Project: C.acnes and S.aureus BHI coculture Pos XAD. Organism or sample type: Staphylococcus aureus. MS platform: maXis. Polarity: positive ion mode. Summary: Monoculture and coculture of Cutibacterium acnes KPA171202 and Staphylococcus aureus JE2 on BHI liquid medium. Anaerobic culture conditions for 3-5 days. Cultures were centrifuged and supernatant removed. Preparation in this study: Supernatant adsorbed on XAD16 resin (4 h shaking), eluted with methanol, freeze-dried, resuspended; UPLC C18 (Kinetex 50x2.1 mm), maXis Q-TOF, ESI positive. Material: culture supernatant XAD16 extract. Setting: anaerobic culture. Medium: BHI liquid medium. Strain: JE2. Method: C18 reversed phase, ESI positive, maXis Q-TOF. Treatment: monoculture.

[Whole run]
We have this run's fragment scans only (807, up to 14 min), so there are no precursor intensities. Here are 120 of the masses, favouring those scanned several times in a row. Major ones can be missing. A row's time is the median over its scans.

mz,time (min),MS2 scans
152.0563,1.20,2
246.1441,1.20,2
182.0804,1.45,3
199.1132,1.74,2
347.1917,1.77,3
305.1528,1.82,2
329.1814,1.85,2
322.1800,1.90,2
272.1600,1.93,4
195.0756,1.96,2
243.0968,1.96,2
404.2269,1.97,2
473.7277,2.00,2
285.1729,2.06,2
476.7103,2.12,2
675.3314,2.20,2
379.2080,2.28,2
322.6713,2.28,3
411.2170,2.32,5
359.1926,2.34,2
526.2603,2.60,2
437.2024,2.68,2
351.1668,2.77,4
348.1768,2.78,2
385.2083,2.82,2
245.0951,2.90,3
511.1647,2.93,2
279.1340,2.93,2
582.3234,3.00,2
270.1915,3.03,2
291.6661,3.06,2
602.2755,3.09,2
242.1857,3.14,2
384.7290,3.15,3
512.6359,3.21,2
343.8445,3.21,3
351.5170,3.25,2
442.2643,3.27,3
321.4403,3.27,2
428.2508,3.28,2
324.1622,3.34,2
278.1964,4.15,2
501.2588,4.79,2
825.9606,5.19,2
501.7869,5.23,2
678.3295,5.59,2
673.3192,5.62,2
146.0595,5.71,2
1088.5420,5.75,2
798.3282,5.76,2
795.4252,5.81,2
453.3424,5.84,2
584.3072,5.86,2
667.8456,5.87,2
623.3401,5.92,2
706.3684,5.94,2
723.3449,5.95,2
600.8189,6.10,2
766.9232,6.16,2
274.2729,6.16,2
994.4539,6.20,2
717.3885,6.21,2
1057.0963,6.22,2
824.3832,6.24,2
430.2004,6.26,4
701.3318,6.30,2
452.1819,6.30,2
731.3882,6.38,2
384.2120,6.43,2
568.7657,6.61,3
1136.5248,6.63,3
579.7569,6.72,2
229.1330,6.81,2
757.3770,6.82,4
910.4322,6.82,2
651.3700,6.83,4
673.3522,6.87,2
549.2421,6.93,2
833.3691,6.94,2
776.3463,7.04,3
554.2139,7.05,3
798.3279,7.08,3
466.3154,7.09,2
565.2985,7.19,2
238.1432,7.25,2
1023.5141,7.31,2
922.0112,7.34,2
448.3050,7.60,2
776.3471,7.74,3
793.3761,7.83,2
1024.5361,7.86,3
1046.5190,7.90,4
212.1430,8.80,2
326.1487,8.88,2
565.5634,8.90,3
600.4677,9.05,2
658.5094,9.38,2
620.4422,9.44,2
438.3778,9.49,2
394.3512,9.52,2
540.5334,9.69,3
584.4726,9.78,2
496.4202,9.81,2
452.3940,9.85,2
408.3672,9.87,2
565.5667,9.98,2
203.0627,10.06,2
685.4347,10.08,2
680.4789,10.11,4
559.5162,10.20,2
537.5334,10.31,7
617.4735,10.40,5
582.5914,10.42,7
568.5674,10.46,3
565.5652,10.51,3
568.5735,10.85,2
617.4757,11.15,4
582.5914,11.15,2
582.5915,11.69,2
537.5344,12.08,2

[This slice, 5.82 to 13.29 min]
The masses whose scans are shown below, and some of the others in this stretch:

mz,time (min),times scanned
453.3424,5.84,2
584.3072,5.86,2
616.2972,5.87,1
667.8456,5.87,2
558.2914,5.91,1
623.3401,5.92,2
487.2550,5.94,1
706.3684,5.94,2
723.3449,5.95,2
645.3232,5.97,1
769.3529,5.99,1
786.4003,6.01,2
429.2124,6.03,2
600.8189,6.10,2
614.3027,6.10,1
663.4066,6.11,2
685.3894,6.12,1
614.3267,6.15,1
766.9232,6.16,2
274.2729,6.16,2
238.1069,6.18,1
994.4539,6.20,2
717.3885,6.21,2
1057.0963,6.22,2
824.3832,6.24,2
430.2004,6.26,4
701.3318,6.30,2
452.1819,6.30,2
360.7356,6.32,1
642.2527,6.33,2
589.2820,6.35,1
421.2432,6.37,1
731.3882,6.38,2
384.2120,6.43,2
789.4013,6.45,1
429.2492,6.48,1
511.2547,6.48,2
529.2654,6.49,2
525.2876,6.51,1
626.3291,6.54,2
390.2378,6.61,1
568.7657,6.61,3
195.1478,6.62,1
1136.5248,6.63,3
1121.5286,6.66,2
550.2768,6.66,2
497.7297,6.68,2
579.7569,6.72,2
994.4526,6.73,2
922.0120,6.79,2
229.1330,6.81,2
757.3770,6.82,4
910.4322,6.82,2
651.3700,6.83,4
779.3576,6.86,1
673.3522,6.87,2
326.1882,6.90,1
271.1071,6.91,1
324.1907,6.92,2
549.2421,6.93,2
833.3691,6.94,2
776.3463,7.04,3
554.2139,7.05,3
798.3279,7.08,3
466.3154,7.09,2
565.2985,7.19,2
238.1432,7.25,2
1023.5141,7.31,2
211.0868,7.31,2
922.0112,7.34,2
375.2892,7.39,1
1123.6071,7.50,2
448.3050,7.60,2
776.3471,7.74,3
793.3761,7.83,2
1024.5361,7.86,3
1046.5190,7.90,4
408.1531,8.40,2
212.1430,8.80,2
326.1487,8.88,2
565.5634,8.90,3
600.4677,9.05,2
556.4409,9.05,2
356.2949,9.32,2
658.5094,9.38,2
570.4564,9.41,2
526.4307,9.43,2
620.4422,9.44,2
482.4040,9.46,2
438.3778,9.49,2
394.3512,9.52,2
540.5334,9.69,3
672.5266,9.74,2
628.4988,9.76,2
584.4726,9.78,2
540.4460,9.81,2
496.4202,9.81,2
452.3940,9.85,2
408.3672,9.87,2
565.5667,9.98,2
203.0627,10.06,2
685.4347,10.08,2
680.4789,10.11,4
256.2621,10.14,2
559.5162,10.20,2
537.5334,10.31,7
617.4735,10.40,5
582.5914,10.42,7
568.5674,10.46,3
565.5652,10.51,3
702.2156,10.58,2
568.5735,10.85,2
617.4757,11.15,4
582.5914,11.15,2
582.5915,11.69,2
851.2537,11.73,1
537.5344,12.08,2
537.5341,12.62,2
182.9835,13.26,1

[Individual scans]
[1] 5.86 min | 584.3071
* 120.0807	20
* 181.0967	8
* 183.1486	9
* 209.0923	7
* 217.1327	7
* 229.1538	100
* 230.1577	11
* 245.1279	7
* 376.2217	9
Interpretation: Ion C30H42N5O7+, likely [M+H]+ of C30H41N5O7; structure open. Estimated probability 0.90. Likely class: Polypeptides.
Peak formulas, by exact mass:
120.0807 C8H10N+
181.0967 C9H13N2O2+
183.1486 C10H19N2O+
209.0923 C10H13N2O3+
217.1327 C13H17N2O+
229.1538 C11H21N2O3+
245.1279 C14H17N2O2+
376.2217 C20H30N3O4+

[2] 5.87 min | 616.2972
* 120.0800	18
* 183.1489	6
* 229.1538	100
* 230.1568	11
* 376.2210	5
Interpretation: Ion C30H42N5O9+, likely [M+H]+ of C30H41N5O9; structure open. Estimated probability 0.82.
Candidates for C30H41N5O9 [M+H]+, with the chance of each:
0.07 CCC(C)C(NC(=O)C1CCCN1C(=O)C(Cc1ccccc1)NC(=O)C(CCC(=O)O)NC(=O)C1CCC(=O)N1)C(=O)O (in silico)
0.04 CC(C)CC(NC(=O)C1CCCN1C(=O)C(Cc1ccccc1)NC(=O)C(CCC(=O)O)NC(=O)C1CCC(=O)N1)C(=O)O (in silico)
0.89 none of these
Peak formulas, by exact mass:
120.0800 C8H10N+
183.1489 C10H19N2O+
229.1538 C11H21N2O3+
376.2210 C20H30N3O4+

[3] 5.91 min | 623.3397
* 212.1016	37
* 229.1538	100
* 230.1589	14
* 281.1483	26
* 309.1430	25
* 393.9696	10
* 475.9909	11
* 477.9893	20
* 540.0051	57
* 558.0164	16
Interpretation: Ion formula probably C29H47N6O9+. Estimated probability 0.65.
Peak formulas, by exact mass:
212.1016 C9H14N3O3+
229.1538 C11H21N2O3+

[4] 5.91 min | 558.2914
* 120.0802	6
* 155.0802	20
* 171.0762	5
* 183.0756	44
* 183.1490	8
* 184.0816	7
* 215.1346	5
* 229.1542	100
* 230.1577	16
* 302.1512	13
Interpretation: Ion C28H40N5O7+, likely [M+H]+ of C28H39N5O7; structure open. Estimated probability 0.75.
Peak formulas, by exact mass:
120.0802 C8H10N+
155.0802 C7H11N2O2+
171.0762 C7H11N2O3+
183.0756 C8H11N2O3+
183.1490 C10H19N2O+
229.1542 C11H21N2O3+

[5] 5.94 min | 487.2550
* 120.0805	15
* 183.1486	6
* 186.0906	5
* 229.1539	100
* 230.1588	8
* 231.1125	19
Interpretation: Ion formula C25H35N4O6+; adduct and structure open. Estimated probability 0.92.
Peak formulas, by exact mass:
120.0805 C8H10N+
183.1486 C10H19N2O+
186.0906 C12H12NO+
229.1539 C11H21N2O3+
231.1125 C13H15N2O2+

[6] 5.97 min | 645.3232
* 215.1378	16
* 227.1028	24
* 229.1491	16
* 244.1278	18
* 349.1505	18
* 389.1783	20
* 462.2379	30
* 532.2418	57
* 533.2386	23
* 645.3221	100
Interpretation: Ion C29H46N6NaO9+, likely [M+Na]+ of C29H46N6O9; structure open. This scan alone may not settle the call. Estimated probability 0.71.
Peak formulas, by exact mass:
215.1378 C10H19N2O3+
244.1278 C10H18N3O4+
645.3221 C29H46N6NaO9+ (precursor)

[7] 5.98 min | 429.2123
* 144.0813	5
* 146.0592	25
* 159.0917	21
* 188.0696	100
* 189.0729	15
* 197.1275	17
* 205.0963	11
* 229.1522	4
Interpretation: Ion C22H29N4O5+, likely [M+H]+ of C22H28N4O5; structure open. Estimated probability 0.86.
Peak formulas, by exact mass:
144.0813 C10H10N+
146.0592 C9H8NO+
159.0917 C10H11N2+
188.0696 C11H10NO2+
197.1275 C10H17N2O2+
205.0963 C11H13N2O2+

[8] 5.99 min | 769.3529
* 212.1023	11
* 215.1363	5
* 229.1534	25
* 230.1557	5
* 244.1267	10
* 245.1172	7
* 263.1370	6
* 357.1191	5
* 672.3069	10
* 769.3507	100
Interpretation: Ion C39H50N6NaO9+, likely [M+Na]+ of C39H50N6O9; structure open. This ion alone may not settle the call. Estimated probability 0.86.
Peak formulas, by exact mass:
212.1023 C9H14N3O3+
215.1363 C8H20N2NaO3+
229.1534 C11H21N2O3+
244.1267 C8H19N3NaO4+
245.1172 C15H17O3+
769.3507 C39H50N6NaO9+ (precursor)

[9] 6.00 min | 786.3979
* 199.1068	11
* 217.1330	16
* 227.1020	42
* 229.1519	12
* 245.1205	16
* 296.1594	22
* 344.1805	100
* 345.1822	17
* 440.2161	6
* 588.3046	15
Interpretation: Ion C38H56N7O11+, likely [M+H]+ of C38H55N7O11; structure open. Estimated probability 0.80.
Peak formulas, by exact mass:
199.1068 C9H15N2O3+
217.1330 C13H17N2O+
440.2161 C24H30N3O5+

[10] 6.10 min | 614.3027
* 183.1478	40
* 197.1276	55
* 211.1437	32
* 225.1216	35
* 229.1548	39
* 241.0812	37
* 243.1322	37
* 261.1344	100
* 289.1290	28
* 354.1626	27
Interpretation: Ion formula probably C27H44N5O11+. This scan alone may not settle the call. Estimated probability 0.86.
Peak formulas, by exact mass:
183.1478 C10H19N2O+
197.1276 C10H17N2O2+
211.1437 C11H19N2O2+
225.1216 C11H17N2O3+
229.1548 C11H21N2O3+
241.0812 C10H13N2O5+
243.1322 C11H19N2O4+
261.1344 C13H17N4O2+

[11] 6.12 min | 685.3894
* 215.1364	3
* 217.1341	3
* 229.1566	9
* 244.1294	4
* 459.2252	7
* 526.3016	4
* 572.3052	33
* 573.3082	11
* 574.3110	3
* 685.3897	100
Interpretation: Ion C33H54N6NaO8+, likely [M+Na]+ of C33H54N6O8; structure open. This ion alone may not settle the call. Estimated probability 0.89.
Peak formulas, by exact mass:
215.1364 C8H20N2NaO3+
217.1341 C13H17N2O+
459.2252 C23H31N4O6+
685.3897 C33H54N6NaO8+ (precursor)

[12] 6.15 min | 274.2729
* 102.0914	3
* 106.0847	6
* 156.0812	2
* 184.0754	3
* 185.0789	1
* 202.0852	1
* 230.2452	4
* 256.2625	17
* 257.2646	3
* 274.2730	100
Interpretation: Ion formula C16H36NO2+; adduct and structure open. This scan alone may not settle the call. Estimated probability 0.97.
Candidates, with the chance of each:
0.23 Palmitic acid, CCCCCCCCCCCCCCCC(=O)O as [M+NH4]+
0.08 Lauryldiethanolamine, CCCCCCCCCCCCN(CCO)CCO as [M+H]+
0.69 none of these
Peak formulas, by exact mass:
102.0914 C5H12NO+
256.2625 C16H34NO+ loss of H2O
274.2730 C16H36NO2+ (precursor)

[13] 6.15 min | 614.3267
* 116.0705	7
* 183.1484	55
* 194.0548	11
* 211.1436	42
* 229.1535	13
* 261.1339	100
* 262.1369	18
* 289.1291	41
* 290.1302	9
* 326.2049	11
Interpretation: Ion formula probably C30H44N7O7+. Estimated probability 0.57.
Peak formulas, by exact mass:
116.0705 C5H10NO2+
183.1484 C10H19N2O+
194.0548 C8H8N3O3+
211.1436 C11H19N2O2+
229.1535 C11H21N2O3+
289.1291 C14H17N4O3+

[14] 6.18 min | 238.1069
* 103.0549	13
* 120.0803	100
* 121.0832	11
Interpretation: [M+H]+ of C12H15NO4; best candidate, uncertain: N-lactoyl-phenylalanine, CC(O)C(=O)NC(Cc1ccccc1)C(=O)O. This spectrum alone may not be enough to confirm it. Estimated probability 0.52.
Candidates for C12H15NO4 [M+H]+, with the chance of each:
0.52 N-lactoyl-phenylalanine, CC(O)C(=O)NC(Cc1ccccc1)C(=O)O
0.48 none of these
Peak formulas, by exact mass:
120.0803 C8H10N+

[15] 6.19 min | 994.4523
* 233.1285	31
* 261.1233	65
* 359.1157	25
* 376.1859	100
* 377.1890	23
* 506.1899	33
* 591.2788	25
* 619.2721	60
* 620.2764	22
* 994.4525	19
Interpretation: Ion formula probably C47H64N9O15+. Estimated probability 0.61.
Peak formulas, by exact mass:
233.1285 C13H17N2O2+
261.1233 C14H17N2O3+
994.4525 C47H64N9O15+ (precursor)

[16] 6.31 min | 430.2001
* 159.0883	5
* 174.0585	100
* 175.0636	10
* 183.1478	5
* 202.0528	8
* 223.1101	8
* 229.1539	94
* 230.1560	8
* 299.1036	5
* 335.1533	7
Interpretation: Ion C19H32N3O6S+, likely [M+H]+ of C19H31N3O6S; structure open. Estimated probability 0.71. Likely class: Carboxylic acids and derivatives.
Peak formulas, by exact mass:
174.0585 C7H12NO2S+
183.1478 C10H19N2O+
202.0528 C8H12NO3S+
229.1539 C11H21N2O3+
299.1036 C13H19N2O4S+

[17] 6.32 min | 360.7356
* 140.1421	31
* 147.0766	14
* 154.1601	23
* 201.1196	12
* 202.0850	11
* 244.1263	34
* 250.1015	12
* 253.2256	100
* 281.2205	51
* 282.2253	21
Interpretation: Low-mass fragments fit 140.1421 C9H18N+. No formula scored well. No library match.

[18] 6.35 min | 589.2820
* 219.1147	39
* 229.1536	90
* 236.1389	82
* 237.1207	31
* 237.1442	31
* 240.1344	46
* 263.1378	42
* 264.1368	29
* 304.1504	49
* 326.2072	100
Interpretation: No formula scored well. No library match.

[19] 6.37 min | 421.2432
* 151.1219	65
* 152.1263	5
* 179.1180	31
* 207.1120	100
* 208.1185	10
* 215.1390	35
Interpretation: Ion C21H33N4O5+, likely [M+H]+ of C21H32N4O5; structure open. Estimated probability 0.81.
Peak formulas, by exact mass:
151.1219 C9H15N2+
179.1180 C10H15N2O+
207.1120 C11H15N2O2+
208.1185 C8H18NO5+
215.1390 C10H19N2O3+

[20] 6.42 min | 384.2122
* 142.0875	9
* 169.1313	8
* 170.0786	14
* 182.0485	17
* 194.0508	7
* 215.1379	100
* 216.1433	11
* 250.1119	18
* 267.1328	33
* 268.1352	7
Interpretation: Ion C18H30N3O6+, likely [M+H]+ of C18H29N3O6; structure open. This scan alone may not settle the call. Estimated probability 0.92.
Peak formulas, by exact mass:
215.1379 C10H19N2O3+
267.1328 C13H19N2O4+

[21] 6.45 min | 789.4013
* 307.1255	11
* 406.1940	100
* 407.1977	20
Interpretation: Elutes with scan 20, and the two masses fit one molecule, C18H29N3O6, as [M+H]+ there and [2M+Na]+ here. So this ion is probably C36H58N6NaO12+.

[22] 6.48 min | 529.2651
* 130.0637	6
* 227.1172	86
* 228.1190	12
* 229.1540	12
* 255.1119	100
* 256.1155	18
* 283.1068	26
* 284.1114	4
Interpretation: Ion formula probably C27H37N4O7+. This ion alone may not settle the call. Estimated probability 0.84.
Peak formulas, by exact mass:
130.0637 C9H8N+
227.1172 C14H15N2O+
229.1540 C11H21N2O3+
255.1119 C15H15N2O2+
283.1068 C16H15N2O3+

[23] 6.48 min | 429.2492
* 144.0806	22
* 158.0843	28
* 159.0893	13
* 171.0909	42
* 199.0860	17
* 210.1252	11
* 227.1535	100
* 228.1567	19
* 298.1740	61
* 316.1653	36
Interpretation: Ion C23H33N4O4+, likely [M+H]+ of C23H32N4O4; structure open. Estimated probability 0.81.
Peak formulas, by exact mass:
144.0806 C10H10N+
158.0843 C10H10N2+•
171.0909 C11H11N2+
199.0860 C12H11N2O+
210.1252 C12H18O3+•
227.1535 C15H19N2+
298.1740 C14H24N3O4+
316.1653 C17H22N3O3+

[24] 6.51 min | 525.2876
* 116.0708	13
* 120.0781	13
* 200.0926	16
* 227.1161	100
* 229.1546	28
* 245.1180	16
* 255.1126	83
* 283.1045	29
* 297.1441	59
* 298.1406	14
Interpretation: Ion formula probably C25H41N4O8+. Estimated probability 0.61.
Peak formulas, by exact mass:
116.0708 C5H10NO2+
200.0926 C12H12N2O+•
227.1161 C14H15N2O+
229.1546 C11H21N2O3+
245.1180 C15H17O3+
255.1126 C15H15N2O2+
297.1441 C14H21N2O5+

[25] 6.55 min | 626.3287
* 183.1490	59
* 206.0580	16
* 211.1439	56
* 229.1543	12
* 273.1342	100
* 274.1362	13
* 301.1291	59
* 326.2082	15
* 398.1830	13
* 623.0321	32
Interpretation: Ion C31H44N7O7+, likely [M+H]+ of C31H43N7O7; structure open. Estimated probability 0.85.
Peak formulas, by exact mass:
183.1490 C10H19N2O+
211.1439 C11H19N2O2+
229.1543 C11H21N2O3+
273.1342 C14H17N4O2+

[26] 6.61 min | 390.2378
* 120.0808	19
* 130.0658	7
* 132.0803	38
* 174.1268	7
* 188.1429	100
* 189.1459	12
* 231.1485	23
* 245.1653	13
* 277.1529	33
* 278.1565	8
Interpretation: Ion formula probably C21H32N3O4+. Estimated probability 0.78.
Peak formulas, by exact mass:
120.0808 C8H10N+
132.0803 C9H10N+
174.1268 C12H16N+
188.1429 C13H18N+
231.1485 C14H19N2O+
245.1653 C15H21N2O+
277.1529 C15H21N2O3+

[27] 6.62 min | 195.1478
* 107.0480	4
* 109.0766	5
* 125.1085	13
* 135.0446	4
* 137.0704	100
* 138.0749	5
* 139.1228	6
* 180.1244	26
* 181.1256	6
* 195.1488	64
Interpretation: Ion formula C11H19N2O+; adduct and structure open. This scan alone may not settle the call. Estimated probability 0.98.
Peak formulas, by exact mass:
107.0480 C7H7O+ loss of C4H12N2
109.0766 C6H9N2+ loss of C5H10O
137.0704 C7H9N2O+ loss of C4H10
139.1228 C8H15N2+ loss of C3H4O
180.1244 C10H16N2O+•
195.1488 C11H19N2O+ (precursor)

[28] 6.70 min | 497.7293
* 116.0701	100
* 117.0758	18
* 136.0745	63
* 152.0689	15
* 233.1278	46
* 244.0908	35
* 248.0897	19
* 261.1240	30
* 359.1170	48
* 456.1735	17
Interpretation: Low-mass fragments fit 116.0701 C5H10NO2+. No formula scored well. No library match.

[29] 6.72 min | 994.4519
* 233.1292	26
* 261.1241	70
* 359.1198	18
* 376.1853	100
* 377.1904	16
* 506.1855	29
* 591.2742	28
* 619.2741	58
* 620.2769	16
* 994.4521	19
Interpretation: Ion formula probably C47H64N9O15+. Estimated probability 0.61.
Peak formulas, by exact mass:
233.1292 C13H17N2O2+
994.4521 C47H64N9O15+ (precursor)

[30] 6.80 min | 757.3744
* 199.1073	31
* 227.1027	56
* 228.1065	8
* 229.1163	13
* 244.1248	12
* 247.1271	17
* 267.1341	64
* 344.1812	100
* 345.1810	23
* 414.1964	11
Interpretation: Ion formula probably C37H53N6O11+. Estimated probability 0.78.
Peak formulas, by exact mass:
199.1073 C9H15N2O3+
244.1248 C5H18N5O6+
247.1271 C10H19N2O5+
344.1812 C15H26N3O6+

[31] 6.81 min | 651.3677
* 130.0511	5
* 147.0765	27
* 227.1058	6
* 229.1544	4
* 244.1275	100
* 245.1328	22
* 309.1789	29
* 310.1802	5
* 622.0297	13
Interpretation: Ion C31H51N6O9+, likely [M+H]+ of C31H50N6O9; structure open. Estimated probability 0.89.
Peak formulas, by exact mass:
147.0765 C5H11N2O3+
227.1058 C15H15O2+
229.1544 C11H21N2O3+
244.1275 C10H18N3O4+
309.1789 C16H25N2O4+

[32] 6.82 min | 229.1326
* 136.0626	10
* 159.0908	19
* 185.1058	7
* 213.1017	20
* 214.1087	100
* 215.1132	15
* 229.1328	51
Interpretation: [M+H]+ of C14H16N2O, probably Aureusimine B, CC(C)c1ncc(Cc2ccccc2)[nH]c1=O. Estimated probability 0.72.
Candidates for C14H16N2O [M+H]+, with the chance of each:
0.72 Aureusimine B, CC(C)c1ncc(Cc2ccccc2)[nH]c1=O
0.28 none of these
Peak formulas, by exact mass:
136.0626 C7H8N2O+•
159.0908 C10H11N2+ loss of C4H6O
185.1058 C12H13N2+ loss of C2H4O
213.1017 C13H13N2O+ loss of CH4
214.1087 C13H14N2O+•
229.1328 C14H17N2O+ (precursor)

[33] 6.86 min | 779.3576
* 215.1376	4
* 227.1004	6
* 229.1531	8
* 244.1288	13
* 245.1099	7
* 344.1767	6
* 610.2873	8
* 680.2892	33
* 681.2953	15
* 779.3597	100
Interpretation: Ion formula probably C37H52N6NaO11+. This ion alone may not settle the call. Estimated probability 0.77.
Peak formulas, by exact mass:
215.1376 C10H19N2O3+
229.1531 C11H21N2O3+
779.3597 C37H52N6NaO11+ (precursor)

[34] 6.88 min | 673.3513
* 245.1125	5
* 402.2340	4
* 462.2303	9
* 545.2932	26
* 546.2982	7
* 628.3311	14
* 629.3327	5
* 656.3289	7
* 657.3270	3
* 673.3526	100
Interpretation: Comes out with scan 31, and together they fit one molecule, C31H50N6O9, as [M+H]+ there and [M+Na]+ here. So this ion is probably C31H50N6NaO9+.
Peak formulas, by exact mass:
628.3311 C30H47N5NaO8+ loss of CH3NO
673.3526 C31H50N6NaO9+ (precursor)

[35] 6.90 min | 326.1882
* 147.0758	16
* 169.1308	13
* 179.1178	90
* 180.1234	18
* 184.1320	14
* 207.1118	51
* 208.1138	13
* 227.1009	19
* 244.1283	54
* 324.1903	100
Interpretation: Ion formula probably C16H26N3O4+. What was isolated is the M+2 isotope of that ion. Estimated probability 0.55.

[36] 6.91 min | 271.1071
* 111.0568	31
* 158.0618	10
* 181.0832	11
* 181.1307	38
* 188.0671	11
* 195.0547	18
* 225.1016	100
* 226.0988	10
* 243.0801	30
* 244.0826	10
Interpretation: Ion C15H15N2O3+, likely [M+H]+ of C15H14N2O3; structure open. Much of the strong signal is not assigned to this ion.

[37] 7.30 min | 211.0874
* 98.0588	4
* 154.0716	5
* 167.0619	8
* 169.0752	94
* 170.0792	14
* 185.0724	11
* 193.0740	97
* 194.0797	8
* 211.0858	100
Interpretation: Ion formula C13H11N2O+; adduct and structure open. This scan alone may not settle the call.

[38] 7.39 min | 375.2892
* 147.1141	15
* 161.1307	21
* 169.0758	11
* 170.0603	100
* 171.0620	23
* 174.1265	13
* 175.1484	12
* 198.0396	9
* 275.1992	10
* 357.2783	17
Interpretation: Ion formula probably C24H39O3+. Much of the strong signal is not assigned to this ion.

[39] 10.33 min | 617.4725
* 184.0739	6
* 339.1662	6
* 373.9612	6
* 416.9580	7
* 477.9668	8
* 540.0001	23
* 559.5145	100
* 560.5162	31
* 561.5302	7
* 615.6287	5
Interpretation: Ion formula probably C36H66NaO6+. This spectrum alone may not be enough to confirm it. Much of the strong signal is not assigned to this ion.

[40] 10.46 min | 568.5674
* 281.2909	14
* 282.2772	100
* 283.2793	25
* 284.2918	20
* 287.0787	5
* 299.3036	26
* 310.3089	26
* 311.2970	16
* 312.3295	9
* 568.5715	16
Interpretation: Formula candidates: C36H74NO3+, score 0.11. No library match.

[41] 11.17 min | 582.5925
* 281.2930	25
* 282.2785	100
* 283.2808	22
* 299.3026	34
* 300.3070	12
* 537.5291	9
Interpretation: [M+NH4]+ of C36H72N2O2; a weak lead is N-[2-(hexadecanoylamino)ethyl]octadecanamide, CCCCCCCCCCCCCCCCCC(=O)NCCNC(=O)CCCCCCCCCCCCCCC or something close to it. Estimated probability 0.59.
Peak formulas, by exact mass:
281.2930 C18H37N2+
282.2785 C18H36NO+

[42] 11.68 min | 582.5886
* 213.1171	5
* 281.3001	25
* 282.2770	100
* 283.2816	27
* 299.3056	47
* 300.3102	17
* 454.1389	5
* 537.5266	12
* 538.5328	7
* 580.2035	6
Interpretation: [M+NH4]+ of C36H72N2O2; a weak lead is N-[2-(hexadecanoylamino)ethyl]octadecanamide, CCCCCCCCCCCCCCCCCC(=O)NCCNC(=O)CCCCCCCCCCCCCCC or something close to it. Estimated probability 0.51.
Candidates for C36H72N2O2 [M+NH4]+, with the chance of each:
0.41 N-[2-(hexadecanoylamino)ethyl]octadecanamide, CCCCCCCCCCCCCCCCCC(=O)NCCNC(=O)CCCCCCCCCCCCCCC
0.59 none of these
Peak formulas, by exact mass:
282.2770 C18H36NO+
299.3056 C18H39N2O+

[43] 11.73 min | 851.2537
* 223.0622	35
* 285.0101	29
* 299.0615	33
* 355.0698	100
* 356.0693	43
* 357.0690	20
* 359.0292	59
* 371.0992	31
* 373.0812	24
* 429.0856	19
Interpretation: Reads as siloxane background ion. Estimated probability 0.95.

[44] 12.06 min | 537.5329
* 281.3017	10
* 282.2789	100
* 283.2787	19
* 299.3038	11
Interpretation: [M+H]+ of C34H68N2O2; a weak lead is N-[2-(hexadecanoylamino)ethyl]hexadecanamide, CCCCCCCCCCCCCCCC(=O)NCCNC(=O)CCCCCCCCCCCCCCC or something close to it. Estimated probability 0.62. Likely class: Fatty Acyls. This scan alone may not settle the call.
Peak formulas, by exact mass:
282.2789 C18H36NO+
299.3038 C18H39N2O+

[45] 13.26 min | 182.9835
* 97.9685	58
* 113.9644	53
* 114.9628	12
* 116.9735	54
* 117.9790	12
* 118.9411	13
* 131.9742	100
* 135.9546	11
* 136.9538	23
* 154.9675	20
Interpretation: Reads as inorganic or metal-containing ion. Estimated probability 0.80.

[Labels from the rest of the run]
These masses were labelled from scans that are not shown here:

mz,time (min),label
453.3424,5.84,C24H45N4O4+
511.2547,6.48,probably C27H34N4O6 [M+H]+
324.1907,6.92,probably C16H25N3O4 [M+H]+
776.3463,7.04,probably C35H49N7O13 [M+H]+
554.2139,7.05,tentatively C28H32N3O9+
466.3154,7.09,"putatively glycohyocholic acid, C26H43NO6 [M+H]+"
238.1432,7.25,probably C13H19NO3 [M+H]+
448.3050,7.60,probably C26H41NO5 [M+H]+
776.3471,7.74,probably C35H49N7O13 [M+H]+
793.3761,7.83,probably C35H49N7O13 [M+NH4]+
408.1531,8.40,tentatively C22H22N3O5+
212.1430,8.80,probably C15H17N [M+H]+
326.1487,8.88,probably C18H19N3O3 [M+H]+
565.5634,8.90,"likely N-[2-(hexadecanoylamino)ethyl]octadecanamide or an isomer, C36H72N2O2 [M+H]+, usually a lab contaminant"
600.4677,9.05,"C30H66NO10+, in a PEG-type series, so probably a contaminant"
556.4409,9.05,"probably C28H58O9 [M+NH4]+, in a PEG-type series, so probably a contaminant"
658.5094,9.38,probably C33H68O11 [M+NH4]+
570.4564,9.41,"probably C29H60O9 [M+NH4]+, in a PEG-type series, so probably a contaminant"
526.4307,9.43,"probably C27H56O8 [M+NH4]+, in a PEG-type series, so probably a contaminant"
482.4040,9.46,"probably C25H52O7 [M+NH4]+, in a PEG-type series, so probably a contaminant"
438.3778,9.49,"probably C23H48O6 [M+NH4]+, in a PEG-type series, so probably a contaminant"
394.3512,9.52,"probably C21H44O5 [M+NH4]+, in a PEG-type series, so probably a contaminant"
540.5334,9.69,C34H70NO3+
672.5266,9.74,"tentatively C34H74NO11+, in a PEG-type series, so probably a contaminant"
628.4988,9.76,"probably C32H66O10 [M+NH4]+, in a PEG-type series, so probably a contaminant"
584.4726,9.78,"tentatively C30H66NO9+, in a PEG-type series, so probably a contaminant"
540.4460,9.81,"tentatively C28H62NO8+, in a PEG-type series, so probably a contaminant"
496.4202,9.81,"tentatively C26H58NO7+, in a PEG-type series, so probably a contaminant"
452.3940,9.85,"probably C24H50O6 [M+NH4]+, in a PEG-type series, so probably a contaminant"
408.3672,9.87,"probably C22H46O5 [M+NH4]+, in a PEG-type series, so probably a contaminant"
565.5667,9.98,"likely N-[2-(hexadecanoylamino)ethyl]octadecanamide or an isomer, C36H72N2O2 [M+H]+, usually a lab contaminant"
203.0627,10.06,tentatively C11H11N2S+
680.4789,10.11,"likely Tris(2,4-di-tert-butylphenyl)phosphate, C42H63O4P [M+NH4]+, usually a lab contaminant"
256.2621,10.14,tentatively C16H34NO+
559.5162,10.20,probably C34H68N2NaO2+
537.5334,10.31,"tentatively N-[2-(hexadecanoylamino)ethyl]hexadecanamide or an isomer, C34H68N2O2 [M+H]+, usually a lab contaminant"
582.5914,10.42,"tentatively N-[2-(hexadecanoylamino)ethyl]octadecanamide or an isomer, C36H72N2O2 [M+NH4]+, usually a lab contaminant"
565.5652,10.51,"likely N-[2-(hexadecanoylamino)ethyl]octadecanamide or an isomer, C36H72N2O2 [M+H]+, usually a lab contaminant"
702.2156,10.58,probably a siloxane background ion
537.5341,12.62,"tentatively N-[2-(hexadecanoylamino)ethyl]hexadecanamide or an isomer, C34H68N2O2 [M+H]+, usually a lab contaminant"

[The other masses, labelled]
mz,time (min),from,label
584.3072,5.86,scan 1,probably C30H41N5O7 [M+H]+
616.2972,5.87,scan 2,probably C30H41N5O9 [M+H]+
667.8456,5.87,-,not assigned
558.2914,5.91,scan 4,probably C28H39N5O7 [M+H]+
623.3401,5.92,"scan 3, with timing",probably [M+H]+ of the molecule that gives 645.3232 (C29H46N6O9)
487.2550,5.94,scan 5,C25H35N4O6+
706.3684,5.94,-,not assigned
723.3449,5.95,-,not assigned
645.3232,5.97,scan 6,probably C29H46N6O9 [M+Na]+
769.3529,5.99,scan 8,probably C39H50N6O9 [M+Na]+
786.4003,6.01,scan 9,probably C38H55N7O11 [M+H]+
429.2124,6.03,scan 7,probably C22H28N4O5 [M+H]+
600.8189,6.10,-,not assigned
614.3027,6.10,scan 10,tentatively C27H44N5O11+
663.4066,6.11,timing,probably [M+H]+ of the molecule that gives 685.3894 (C33H54N6O8)
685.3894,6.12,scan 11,probably C33H54N6O8 [M+Na]+
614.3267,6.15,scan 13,tentatively C30H44N7O7+
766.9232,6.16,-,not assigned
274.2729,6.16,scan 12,probably C16H36NO2+
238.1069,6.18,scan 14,"tentatively N-lactoyl-phenylalanine, C12H15NO4 [M+H]+"
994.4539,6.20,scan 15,tentatively C47H64N9O15+
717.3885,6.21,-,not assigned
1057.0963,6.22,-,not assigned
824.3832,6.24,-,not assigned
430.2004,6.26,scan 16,probably C19H31N3O6S [M+H]+
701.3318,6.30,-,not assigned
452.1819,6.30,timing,probably [M+Na]+ of the molecule that gives 430.2004 (C19H31N3O6S)
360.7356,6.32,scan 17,not assigned
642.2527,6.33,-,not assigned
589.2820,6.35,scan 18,not assigned
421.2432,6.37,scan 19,probably C21H32N4O5 [M+H]+
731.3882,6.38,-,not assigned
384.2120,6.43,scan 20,probably C18H29N3O6 [M+H]+
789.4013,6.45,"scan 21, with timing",probably [2M+Na]+ of the molecule that gives 384.2120 (C18H29N3O6)
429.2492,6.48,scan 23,probably C23H32N4O4 [M+H]+
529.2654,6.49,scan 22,tentatively C27H37N4O7+
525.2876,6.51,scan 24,tentatively C25H41N4O8+
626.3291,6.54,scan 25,probably C31H43N7O7 [M+H]+
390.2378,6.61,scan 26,tentatively C21H32N3O4+
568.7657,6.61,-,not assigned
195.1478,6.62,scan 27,probably C11H19N2O+
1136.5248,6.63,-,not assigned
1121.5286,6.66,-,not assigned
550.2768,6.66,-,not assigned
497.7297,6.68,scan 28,not assigned
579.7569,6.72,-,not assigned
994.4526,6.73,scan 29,tentatively C47H64N9O15+
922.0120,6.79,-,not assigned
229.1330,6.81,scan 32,"likely Aureusimine B, C14H16N2O [M+H]+"
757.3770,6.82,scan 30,tentatively C37H53N6O11+
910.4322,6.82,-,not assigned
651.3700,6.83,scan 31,probably C31H50N6O9 [M+H]+
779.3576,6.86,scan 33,tentatively C37H52N6NaO11+
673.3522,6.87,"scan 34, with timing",probably [M+Na]+ of the molecule that gives 651.3700 (C31H50N6O9)
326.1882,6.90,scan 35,perhaps an isotope peak of C16H26N3O4+
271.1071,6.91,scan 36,probably C15H14N2O3 [M+H]+ (the spectrum may be mixed)
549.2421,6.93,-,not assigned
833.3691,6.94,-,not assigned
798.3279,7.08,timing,probably [M+Na]+ of the molecule that gives 776.3463 (C35H49N7O13)
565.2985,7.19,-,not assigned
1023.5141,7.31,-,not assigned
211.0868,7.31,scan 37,probably C13H11N2O+
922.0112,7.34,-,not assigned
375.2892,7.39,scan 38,tentatively C24H39O3+ (the spectrum may be mixed)
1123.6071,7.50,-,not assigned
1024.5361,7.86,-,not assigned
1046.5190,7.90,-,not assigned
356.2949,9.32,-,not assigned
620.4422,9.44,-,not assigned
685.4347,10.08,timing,"probably [M+Na]+ of the molecule that gives 680.4789 (likely Tris(2,4-di-tert-butylphenyl)phosphate), usually a lab contaminant"
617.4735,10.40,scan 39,tentatively C36H66NaO6+ (the spectrum may be mixed)
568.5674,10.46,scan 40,not assigned
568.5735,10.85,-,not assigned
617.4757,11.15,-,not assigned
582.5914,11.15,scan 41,"tentatively N-[2-(hexadecanoylamino)ethyl]octadecanamide or an isomer, C36H72N2O2 [M+NH4]+, usually a lab contaminant"
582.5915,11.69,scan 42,"tentatively N-[2-(hexadecanoylamino)ethyl]octadecanamide or an isomer, C36H72N2O2 [M+NH4]+, usually a lab contaminant"
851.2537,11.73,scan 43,probably a siloxane background ion
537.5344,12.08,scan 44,"tentatively N-[2-(hexadecanoylamino)ethyl]hexadecanamide or an isomer, C34H68N2O2 [M+H]+, usually a lab contaminant"
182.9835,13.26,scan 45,probably an inorganic or metal-containing ion

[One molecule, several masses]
- At 5.97 min, 2 masses probably come from one molecule, C29H46N6O9: 645.3232 [M+Na]+ and 623.3401 [M+H]+.
- At 6.12 min, 2 masses probably come from one molecule, C33H54N6O8: 685.3894 [M+Na]+ and 663.4066 [M+H]+.
- At 6.26 min, 2 masses probably come from one molecule, C19H31N3O6S: 430.2004 [M+H]+ and 452.1819 [M+Na]+.
- At 6.43 min, 2 masses probably come from one molecule, C18H29N3O6: 384.2120 [M+H]+ and 789.4013 [2M+Na]+.
- At 6.83 min, 2 masses probably come from one molecule, C31H50N6O9: 651.3700 [M+H]+ and 673.3522 [M+Na]+.
- At 7.04 min, 2 masses probably come from one molecule, C35H49N7O13: 776.3463 [M+H]+ and 798.3279 [M+Na]+.
- At 10.11 min, 2 masses probably come from one molecule, likely Tris(2,4-di-tert-butylphenyl)phosphate (C42H63O4P), usually a lab contaminant: 680.4789 [M+NH4]+ and 685.4347 [M+Na]+.